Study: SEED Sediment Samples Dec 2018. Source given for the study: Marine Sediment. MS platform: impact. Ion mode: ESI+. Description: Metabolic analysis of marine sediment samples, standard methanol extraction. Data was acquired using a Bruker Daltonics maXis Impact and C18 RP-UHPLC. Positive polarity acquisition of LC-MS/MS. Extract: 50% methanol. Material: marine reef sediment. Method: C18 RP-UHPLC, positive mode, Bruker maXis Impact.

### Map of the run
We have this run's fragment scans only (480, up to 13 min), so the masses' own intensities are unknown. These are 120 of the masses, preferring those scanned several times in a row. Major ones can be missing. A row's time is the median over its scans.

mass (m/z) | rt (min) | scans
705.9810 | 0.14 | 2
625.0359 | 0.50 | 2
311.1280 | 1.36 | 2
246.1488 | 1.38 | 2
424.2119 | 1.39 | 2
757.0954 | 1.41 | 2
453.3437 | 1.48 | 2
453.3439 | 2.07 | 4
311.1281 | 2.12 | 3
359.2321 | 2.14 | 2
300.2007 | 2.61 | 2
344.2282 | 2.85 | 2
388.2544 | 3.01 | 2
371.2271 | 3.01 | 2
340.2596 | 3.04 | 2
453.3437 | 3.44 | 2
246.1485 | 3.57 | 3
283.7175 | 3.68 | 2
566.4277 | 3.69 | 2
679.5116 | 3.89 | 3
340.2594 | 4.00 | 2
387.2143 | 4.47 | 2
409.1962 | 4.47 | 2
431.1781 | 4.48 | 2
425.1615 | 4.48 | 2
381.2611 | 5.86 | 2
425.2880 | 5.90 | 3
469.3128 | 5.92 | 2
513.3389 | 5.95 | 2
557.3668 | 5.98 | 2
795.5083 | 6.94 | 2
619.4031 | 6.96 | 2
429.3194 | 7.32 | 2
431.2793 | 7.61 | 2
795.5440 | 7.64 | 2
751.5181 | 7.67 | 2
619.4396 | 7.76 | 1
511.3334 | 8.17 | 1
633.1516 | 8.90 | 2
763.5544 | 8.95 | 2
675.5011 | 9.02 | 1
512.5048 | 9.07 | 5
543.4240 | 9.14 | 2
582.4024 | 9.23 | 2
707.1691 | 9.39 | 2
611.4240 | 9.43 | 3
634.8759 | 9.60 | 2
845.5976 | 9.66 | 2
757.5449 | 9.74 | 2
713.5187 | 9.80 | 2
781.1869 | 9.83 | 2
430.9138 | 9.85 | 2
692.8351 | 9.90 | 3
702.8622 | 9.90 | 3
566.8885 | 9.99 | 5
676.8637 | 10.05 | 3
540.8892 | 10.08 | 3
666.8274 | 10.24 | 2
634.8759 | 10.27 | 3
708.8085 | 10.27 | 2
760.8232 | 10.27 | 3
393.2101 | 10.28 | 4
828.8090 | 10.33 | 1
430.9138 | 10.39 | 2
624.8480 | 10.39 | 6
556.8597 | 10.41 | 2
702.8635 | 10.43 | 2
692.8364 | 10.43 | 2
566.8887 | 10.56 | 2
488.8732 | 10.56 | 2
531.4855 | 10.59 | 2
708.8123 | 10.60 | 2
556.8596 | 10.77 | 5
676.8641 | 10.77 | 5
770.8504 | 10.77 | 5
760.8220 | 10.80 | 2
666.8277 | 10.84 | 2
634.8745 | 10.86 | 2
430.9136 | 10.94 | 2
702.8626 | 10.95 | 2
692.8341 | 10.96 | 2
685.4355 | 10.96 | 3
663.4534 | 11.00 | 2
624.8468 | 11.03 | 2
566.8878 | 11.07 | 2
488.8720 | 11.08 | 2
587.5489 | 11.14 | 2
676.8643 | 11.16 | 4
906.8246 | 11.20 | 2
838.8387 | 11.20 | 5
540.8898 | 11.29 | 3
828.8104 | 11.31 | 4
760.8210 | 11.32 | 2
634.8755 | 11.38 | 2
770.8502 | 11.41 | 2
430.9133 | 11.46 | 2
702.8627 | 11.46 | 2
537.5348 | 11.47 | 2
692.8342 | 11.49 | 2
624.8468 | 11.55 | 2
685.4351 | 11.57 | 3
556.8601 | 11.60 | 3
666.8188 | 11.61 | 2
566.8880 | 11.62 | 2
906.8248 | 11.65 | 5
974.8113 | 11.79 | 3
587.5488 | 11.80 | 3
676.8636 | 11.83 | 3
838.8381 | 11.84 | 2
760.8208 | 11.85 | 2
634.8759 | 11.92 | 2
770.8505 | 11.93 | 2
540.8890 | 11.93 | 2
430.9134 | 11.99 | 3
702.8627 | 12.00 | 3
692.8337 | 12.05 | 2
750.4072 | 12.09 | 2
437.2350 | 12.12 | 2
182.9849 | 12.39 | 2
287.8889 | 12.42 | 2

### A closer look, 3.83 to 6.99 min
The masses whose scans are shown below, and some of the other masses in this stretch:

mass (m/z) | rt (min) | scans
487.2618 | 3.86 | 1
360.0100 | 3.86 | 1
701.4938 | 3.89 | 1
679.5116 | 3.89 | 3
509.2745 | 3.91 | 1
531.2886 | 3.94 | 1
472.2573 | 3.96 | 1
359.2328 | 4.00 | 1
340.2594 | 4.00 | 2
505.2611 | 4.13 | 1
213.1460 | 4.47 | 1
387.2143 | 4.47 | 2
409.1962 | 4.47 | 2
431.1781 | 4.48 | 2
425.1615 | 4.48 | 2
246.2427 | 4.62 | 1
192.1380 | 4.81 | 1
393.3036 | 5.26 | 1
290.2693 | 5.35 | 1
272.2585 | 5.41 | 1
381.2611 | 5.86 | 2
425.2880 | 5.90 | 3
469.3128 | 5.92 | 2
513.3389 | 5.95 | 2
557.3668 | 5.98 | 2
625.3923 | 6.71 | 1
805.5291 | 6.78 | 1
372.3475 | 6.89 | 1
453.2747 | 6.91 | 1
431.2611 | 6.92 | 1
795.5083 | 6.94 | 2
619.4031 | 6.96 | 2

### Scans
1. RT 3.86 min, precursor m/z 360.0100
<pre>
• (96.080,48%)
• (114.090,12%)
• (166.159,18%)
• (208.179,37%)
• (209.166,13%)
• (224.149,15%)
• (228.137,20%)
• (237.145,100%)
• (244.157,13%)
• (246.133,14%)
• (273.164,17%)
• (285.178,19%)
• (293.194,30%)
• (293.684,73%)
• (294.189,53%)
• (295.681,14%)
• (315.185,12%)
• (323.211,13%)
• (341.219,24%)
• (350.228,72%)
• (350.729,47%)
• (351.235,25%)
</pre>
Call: Not annotated.

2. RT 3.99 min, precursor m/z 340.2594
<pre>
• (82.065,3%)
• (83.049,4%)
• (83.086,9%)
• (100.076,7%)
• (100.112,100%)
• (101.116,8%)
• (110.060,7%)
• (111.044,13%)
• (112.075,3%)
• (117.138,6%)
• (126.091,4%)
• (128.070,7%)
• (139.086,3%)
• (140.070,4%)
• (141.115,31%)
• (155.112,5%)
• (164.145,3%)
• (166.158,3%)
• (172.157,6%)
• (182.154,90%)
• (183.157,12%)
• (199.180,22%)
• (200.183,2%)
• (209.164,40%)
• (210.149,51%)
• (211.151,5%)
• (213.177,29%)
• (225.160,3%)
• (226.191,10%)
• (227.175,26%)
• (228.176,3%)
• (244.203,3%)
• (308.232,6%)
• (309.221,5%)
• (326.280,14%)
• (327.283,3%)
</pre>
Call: Best ion formula, uncertain: C18H34N3O3+. (p = 0.61).
Fragment ions:
m/z 308.232 C17H30N3O2+ (loss of CH4O)
m/z 227.175 C12H23N2O2+
m/z 226.191 C12H24N3O+
m/z 210.149 C12H20NO2+
m/z 209.164 C12H21N2O+
m/z 199.180 C11H23N2O+
m/z 182.154 C11H20NO+
m/z 128.070 C6H10NO2+
m/z 117.138 C6H17N2+
m/z 111.044 C6H7O2+
m/z 110.060 C6H8NO+
m/z 100.112 C6H14N+
m/z 100.076 C5H10NO+
m/z 83.086 C6H11+
Structure candidates for C18H33N3O3 [M+H]+, most likely first:
O=C1CCCCCNC(=O)CCCCC(=O)NCCCCCCN1 (in silico), p=23%
other, p=77%

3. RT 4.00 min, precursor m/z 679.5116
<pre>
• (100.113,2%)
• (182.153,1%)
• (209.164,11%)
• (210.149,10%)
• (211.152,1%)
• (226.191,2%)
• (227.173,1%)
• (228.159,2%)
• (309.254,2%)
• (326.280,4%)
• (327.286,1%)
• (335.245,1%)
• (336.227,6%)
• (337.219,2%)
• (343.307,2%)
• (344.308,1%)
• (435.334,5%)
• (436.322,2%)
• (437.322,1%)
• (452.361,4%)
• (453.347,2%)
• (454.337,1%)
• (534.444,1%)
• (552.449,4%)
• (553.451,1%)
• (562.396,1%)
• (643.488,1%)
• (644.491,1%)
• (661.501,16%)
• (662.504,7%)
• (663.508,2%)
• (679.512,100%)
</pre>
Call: [M+H]+ of C36H66N6O6; best candidate, uncertain: O=C1CCCCC(=O)NCCCCCCNC(=O)CCCCC(=O)NCCCCCCNC(=O)CCCCC(=O)NCCCCCCN1. (p = 0.60).
Fragment ions:
m/z 679.512 C36H67N6O6+ (precursor)
m/z 661.501 C36H65N6O5+ (loss of H2O)
m/z 643.488 C36H63N6O4+ (loss of 2 H2O)
m/z 562.396 C30H52N5O5+
m/z 552.449 C30H58N5O4+
m/z 454.337 C23H44N5O4+
m/z 452.361 C26H48N2O4+•
m/z 437.322 C22H41N6O3+
m/z 343.307 C18H39N4O2+
m/z 337.219 C12H29N6O5+
m/z 336.227 C18H30N3O3+
m/z 326.280 C18H36N3O2+
m/z 309.254 C18H33N2O2+
m/z 228.159 C12H22NO3+
m/z 226.191 C12H24N3O+
m/z 210.149 C12H20NO2+
m/z 209.164 C12H21N2O+
m/z 182.153 C11H20NO+
m/z 100.113 C6H14N+
Structure candidates for C36H66N6O6 [M+H]+, most likely first:
O=C1CCCCC(=O)NCCCCCCNC(=O)CCCCC(=O)NCCCCCCNC(=O)CCCCC(=O)NCCCCCCN1, p=60%
other, p=40%

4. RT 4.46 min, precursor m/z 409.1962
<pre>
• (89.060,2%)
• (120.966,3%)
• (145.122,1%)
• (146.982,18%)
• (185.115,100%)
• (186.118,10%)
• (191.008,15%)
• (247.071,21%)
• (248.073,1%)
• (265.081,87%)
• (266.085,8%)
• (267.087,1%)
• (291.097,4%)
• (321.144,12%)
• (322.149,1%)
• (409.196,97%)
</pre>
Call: [M+Na]+ of C16H35O8P; best candidate, uncertain: bis[2-(2-butoxyethoxy)ethyl] hydrogen phosphate, CCCCOCCOCCOP(=O)(O)OCCOCCOCCCC. (p = 0.69). Class: Organic phosphoric acids and derivatives.
Fragment ions:
m/z 409.196 C16H35NaO8P+ (precursor)
m/z 321.144 C12H27NaO6P+ (loss of C4H8O2)
m/z 265.081 C8H19NaO6P+
m/z 247.071 C8H17NaO5P+
m/z 191.008 C4H9NaO5P+
m/z 185.115 C8H18NaO3+
m/z 146.982 C2H5NaO4P+
Structure candidates for C16H35O8P [M+Na]+, most likely first:
bis[2-(2-butoxyethoxy)ethyl] hydrogen phosphate, CCCCOCCOCCOP(=O)(O)OCCOCCOCCCC, p=69%
other, p=31%

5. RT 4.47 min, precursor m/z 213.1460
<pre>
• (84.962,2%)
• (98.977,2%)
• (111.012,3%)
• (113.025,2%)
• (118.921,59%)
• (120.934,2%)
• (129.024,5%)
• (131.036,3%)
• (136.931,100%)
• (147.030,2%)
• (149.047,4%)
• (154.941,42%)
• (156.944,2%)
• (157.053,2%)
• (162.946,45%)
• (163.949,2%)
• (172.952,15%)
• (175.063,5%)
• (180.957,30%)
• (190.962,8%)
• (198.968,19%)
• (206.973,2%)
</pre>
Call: Likely inorganic or metal-containing ion. (p = 0.80)

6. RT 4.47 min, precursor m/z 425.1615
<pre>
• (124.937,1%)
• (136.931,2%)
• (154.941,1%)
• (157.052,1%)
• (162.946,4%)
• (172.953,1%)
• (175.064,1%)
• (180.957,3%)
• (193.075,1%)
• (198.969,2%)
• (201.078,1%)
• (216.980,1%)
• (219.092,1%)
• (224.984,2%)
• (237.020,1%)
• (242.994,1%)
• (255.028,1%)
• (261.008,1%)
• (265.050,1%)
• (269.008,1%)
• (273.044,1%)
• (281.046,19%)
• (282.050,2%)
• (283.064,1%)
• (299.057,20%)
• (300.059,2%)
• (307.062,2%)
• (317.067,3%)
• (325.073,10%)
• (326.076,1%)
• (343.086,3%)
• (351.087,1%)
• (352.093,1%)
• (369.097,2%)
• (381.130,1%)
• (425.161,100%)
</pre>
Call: Likely metal adduct ion. (p = 0.51)

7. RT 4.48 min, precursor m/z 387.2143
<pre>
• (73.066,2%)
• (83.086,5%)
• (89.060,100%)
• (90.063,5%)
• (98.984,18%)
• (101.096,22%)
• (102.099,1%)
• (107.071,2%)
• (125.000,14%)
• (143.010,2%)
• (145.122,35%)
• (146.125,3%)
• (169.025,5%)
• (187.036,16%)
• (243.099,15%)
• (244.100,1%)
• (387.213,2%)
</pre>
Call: Comes out with scan 4, and together they fit one molecule, C16H35O8P, as [M+Na]+ there and [M+H]+ here. Likely bis[2-(2-butoxyethoxy)ethyl] hydrogen phosphate, CCCCOCCOCCOP(=O)(O)OCCOCCOCCCC (C16H35O8P, [M+H]+). (p = 0.70). Class: Organic phosphoric acids and derivatives.
Fragment ions:
m/z 387.213 C16H36O8P+ (precursor)
m/z 243.099 C8H20O6P+ (*OP(=O)(O)OCCOCCOCCCC)
m/z 187.036 C4H12O6P+
m/z 169.025 C4H10O5P+
m/z 145.122 C8H17O2+ (*CCOCCOCCCC)
m/z 125.000 C2H6O4P+
m/z 101.096 C6H13O+ (*CCOCCCC)
m/z 98.984 H4O4P+
m/z 89.060 C4H9O2+
m/z 83.086 C6H11+
Structure candidates for C16H35O8P [M+H]+, most likely first:
bis[2-(2-butoxyethoxy)ethyl] hydrogen phosphate, CCCCOCCOCCOP(=O)(O)OCCOCCOCCCC, p=70%
other, p=30%

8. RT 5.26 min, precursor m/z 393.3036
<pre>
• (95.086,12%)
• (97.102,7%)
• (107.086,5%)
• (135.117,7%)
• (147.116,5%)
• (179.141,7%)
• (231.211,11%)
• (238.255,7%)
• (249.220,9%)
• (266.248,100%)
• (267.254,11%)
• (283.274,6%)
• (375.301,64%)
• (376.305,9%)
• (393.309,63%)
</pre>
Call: No annotation.

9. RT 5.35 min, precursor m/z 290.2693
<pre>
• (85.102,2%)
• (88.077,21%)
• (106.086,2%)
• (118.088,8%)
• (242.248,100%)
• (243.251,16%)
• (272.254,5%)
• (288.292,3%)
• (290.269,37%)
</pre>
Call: Best ion formula, uncertain: C16H36NO3+. (p = 0.50).
Fragment ions:
m/z 290.269 C16H36NO3+ (precursor)
m/z 242.248 C15H32NO+ (loss of CH4O2)
m/z 88.077 C4H10NO+
Structure candidates for C16H36NO3 [M]+, most likely first:
dodecyl-hydroxy-bis(2-hydroxyethyl)azanium, CCCCCCCCCCCC[N+](O)(CCO)CCO, p=43%
other, p=57%

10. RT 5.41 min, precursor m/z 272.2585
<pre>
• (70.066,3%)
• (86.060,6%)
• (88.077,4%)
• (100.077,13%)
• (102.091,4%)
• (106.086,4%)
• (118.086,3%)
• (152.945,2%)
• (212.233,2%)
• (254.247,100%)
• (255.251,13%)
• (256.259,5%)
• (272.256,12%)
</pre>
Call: Likely formula C16H33NO2 ([M+H]+, ion C16H34NO2+). (p = 0.80).
Fragment ions:
m/z 272.256 C16H34NO2+ (precursor)
m/z 254.247 C16H32NO+ (loss of H2O)
m/z 106.086 C4H12NO2+
m/z 102.091 C5H12NO+
m/z 86.060 C4H8NO+
Structure candidates for C16H33NO2 [M+H]+, most likely first:
CCCCCCCCCCCCN1CCOC(O)C1 (in silico), p=11%
other, p=89%

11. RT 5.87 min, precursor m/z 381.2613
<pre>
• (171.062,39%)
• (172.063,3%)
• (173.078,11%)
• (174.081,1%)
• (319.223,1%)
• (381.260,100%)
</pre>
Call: Best ion formula, uncertain: C20H38NaO5+. (p = 0.67).
Fragment ions:
m/z 381.260 C20H38NaO5+ (precursor)
m/z 173.078 C6H14NaO4+
m/z 171.062 C6H12NaO4+

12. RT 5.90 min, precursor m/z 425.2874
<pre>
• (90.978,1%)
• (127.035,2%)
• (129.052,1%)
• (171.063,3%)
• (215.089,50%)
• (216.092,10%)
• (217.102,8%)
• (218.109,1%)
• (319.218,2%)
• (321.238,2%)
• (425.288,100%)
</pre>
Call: Likely formula C22H42O6 ([M+Na]+, ion C22H42NaO6+). (p = 0.75).
Fragment ions:
m/z 425.288 C22H42NaO6+ (precursor)
m/z 215.089 C8H16NaO5+
m/z 171.063 C6H12NaO4+

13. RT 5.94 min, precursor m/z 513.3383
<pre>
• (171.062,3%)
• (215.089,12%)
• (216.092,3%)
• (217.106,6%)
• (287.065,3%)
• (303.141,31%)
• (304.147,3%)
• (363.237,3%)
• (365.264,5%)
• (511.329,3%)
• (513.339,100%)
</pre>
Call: Likely formula C26H50O8 ([M+Na]+, ion C26H50NaO8+). (p = 0.75).
Fragment ions:
m/z 513.339 C26H50NaO8+ (precursor)
m/z 363.237 C18H35O7+
m/z 303.141 C12H24NaO7+
m/z 215.089 C8H16NaO5+
m/z 171.062 C6H12NaO4+

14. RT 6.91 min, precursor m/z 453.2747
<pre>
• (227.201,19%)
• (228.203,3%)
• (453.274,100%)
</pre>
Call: [M+H]+ of C27H36N2O4; best candidate, uncertain: Repaglinide, CCOc1cc(CC(=O)NC(CC(C)C)c2ccccc2N2CCCCC2)ccc1C(=O)O. A better scan would help confirm this. (p = 0.56).
Fragment ions:
m/z 453.274 C27H37N2O4+ (precursor)
m/z 227.201 C14H27O2+
Structure candidates for C27H36N2O4 [M+H]+, most likely first:
Repaglinide, CCOc1cc(CC(=O)NC(CC(C)C)c2ccccc2N2CCCCC2)ccc1C(=O)O, p=56%
other, p=44%

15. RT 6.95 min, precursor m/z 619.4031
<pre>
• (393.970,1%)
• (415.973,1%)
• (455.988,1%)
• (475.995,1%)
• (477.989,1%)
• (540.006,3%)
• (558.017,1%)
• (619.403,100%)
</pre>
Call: Best ion formula, uncertain: C30H60NaO11+.

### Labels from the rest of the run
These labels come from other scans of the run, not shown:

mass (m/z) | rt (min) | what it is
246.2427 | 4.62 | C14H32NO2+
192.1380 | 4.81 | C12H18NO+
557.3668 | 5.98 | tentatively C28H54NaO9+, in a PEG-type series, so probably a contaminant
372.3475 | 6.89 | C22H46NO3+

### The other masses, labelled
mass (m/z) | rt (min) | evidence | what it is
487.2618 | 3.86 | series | likely a PEG-type polymer or detergent, in a series with steps of C2H4O
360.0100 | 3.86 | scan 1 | unassigned
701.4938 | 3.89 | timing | probably [M+Na]+ of the molecule that gives 679.5116 (C36H66N6O6), usually a lab contaminant
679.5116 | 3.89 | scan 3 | tentatively O=C1CCCCC(=O)NCCCCCCNC(=O)CCCCC(=O)NCCCCCCNC(=O)CCCCC(=O)NCCCCCCN1, C36H66N6O6 [M+H]+, usually a lab contaminant
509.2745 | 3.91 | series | likely a PEG-type polymer or detergent, in a series with steps of C2H4O
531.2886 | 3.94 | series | likely a PEG-type polymer or detergent, in a series with steps of C2H4O
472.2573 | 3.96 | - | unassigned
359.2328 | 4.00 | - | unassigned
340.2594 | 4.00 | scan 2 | tentatively C18H34N3O3+
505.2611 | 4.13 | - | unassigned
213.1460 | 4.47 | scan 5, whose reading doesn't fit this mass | unassigned
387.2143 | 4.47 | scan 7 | likely bis[2-(2-butoxyethoxy)ethyl] hydrogen phosphate, C16H35O8P [M+H]+, usually a lab contaminant
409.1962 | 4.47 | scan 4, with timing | probably [M+Na]+ of the molecule that gives 387.2143 (C16H35O8P), usually a lab contaminant
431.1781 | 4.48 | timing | probably [M+2Na-H]+ of the molecule that gives 387.2143 (C16H35O8P), usually a lab contaminant
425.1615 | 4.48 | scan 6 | probably a metal adduct ion
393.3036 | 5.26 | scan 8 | unassigned
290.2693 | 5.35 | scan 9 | tentatively C16H36NO3+
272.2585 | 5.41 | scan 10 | probably C16H33NO2 [M+H]+
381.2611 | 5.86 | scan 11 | tentatively C20H38NaO5+, in a PEG-type series, so probably a contaminant
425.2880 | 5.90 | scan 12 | probably C22H42O6 [M+Na]+, in a PEG-type series, so probably a contaminant
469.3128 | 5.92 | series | likely a PEG-type polymer or detergent, in a series with steps of C2H4O
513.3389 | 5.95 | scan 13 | probably C26H50O8 [M+Na]+, in a PEG-type series, so probably a contaminant
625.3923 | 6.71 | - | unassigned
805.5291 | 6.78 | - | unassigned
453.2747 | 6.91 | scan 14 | tentatively Repaglinide, C27H36N2O4 [M+H]+
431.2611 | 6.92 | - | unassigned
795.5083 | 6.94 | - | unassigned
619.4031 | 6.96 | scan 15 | tentatively C30H60NaO11+

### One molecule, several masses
- At 3.89 min, 2 masses probably come from one molecule, tentatively O=C1CCCCC(=O)NCCCCCCNC(=O)CCCCC(=O)NCCCCCCNC(=O)CCCCC(=O)NCCCCCCN1 (C36H66N6O6), usually a lab contaminant: 679.5116 [M+H]+ and 701.4938 [M+Na]+.
- At 4.47 min, 3 masses probably come from one molecule, likely bis[2-(2-butoxyethoxy)ethyl] hydrogen phosphate (C16H35O8P), usually a lab contaminant: 387.2143 [M+H]+, 409.1962 [M+Na]+ and 431.1781 [M+2Na-H]+.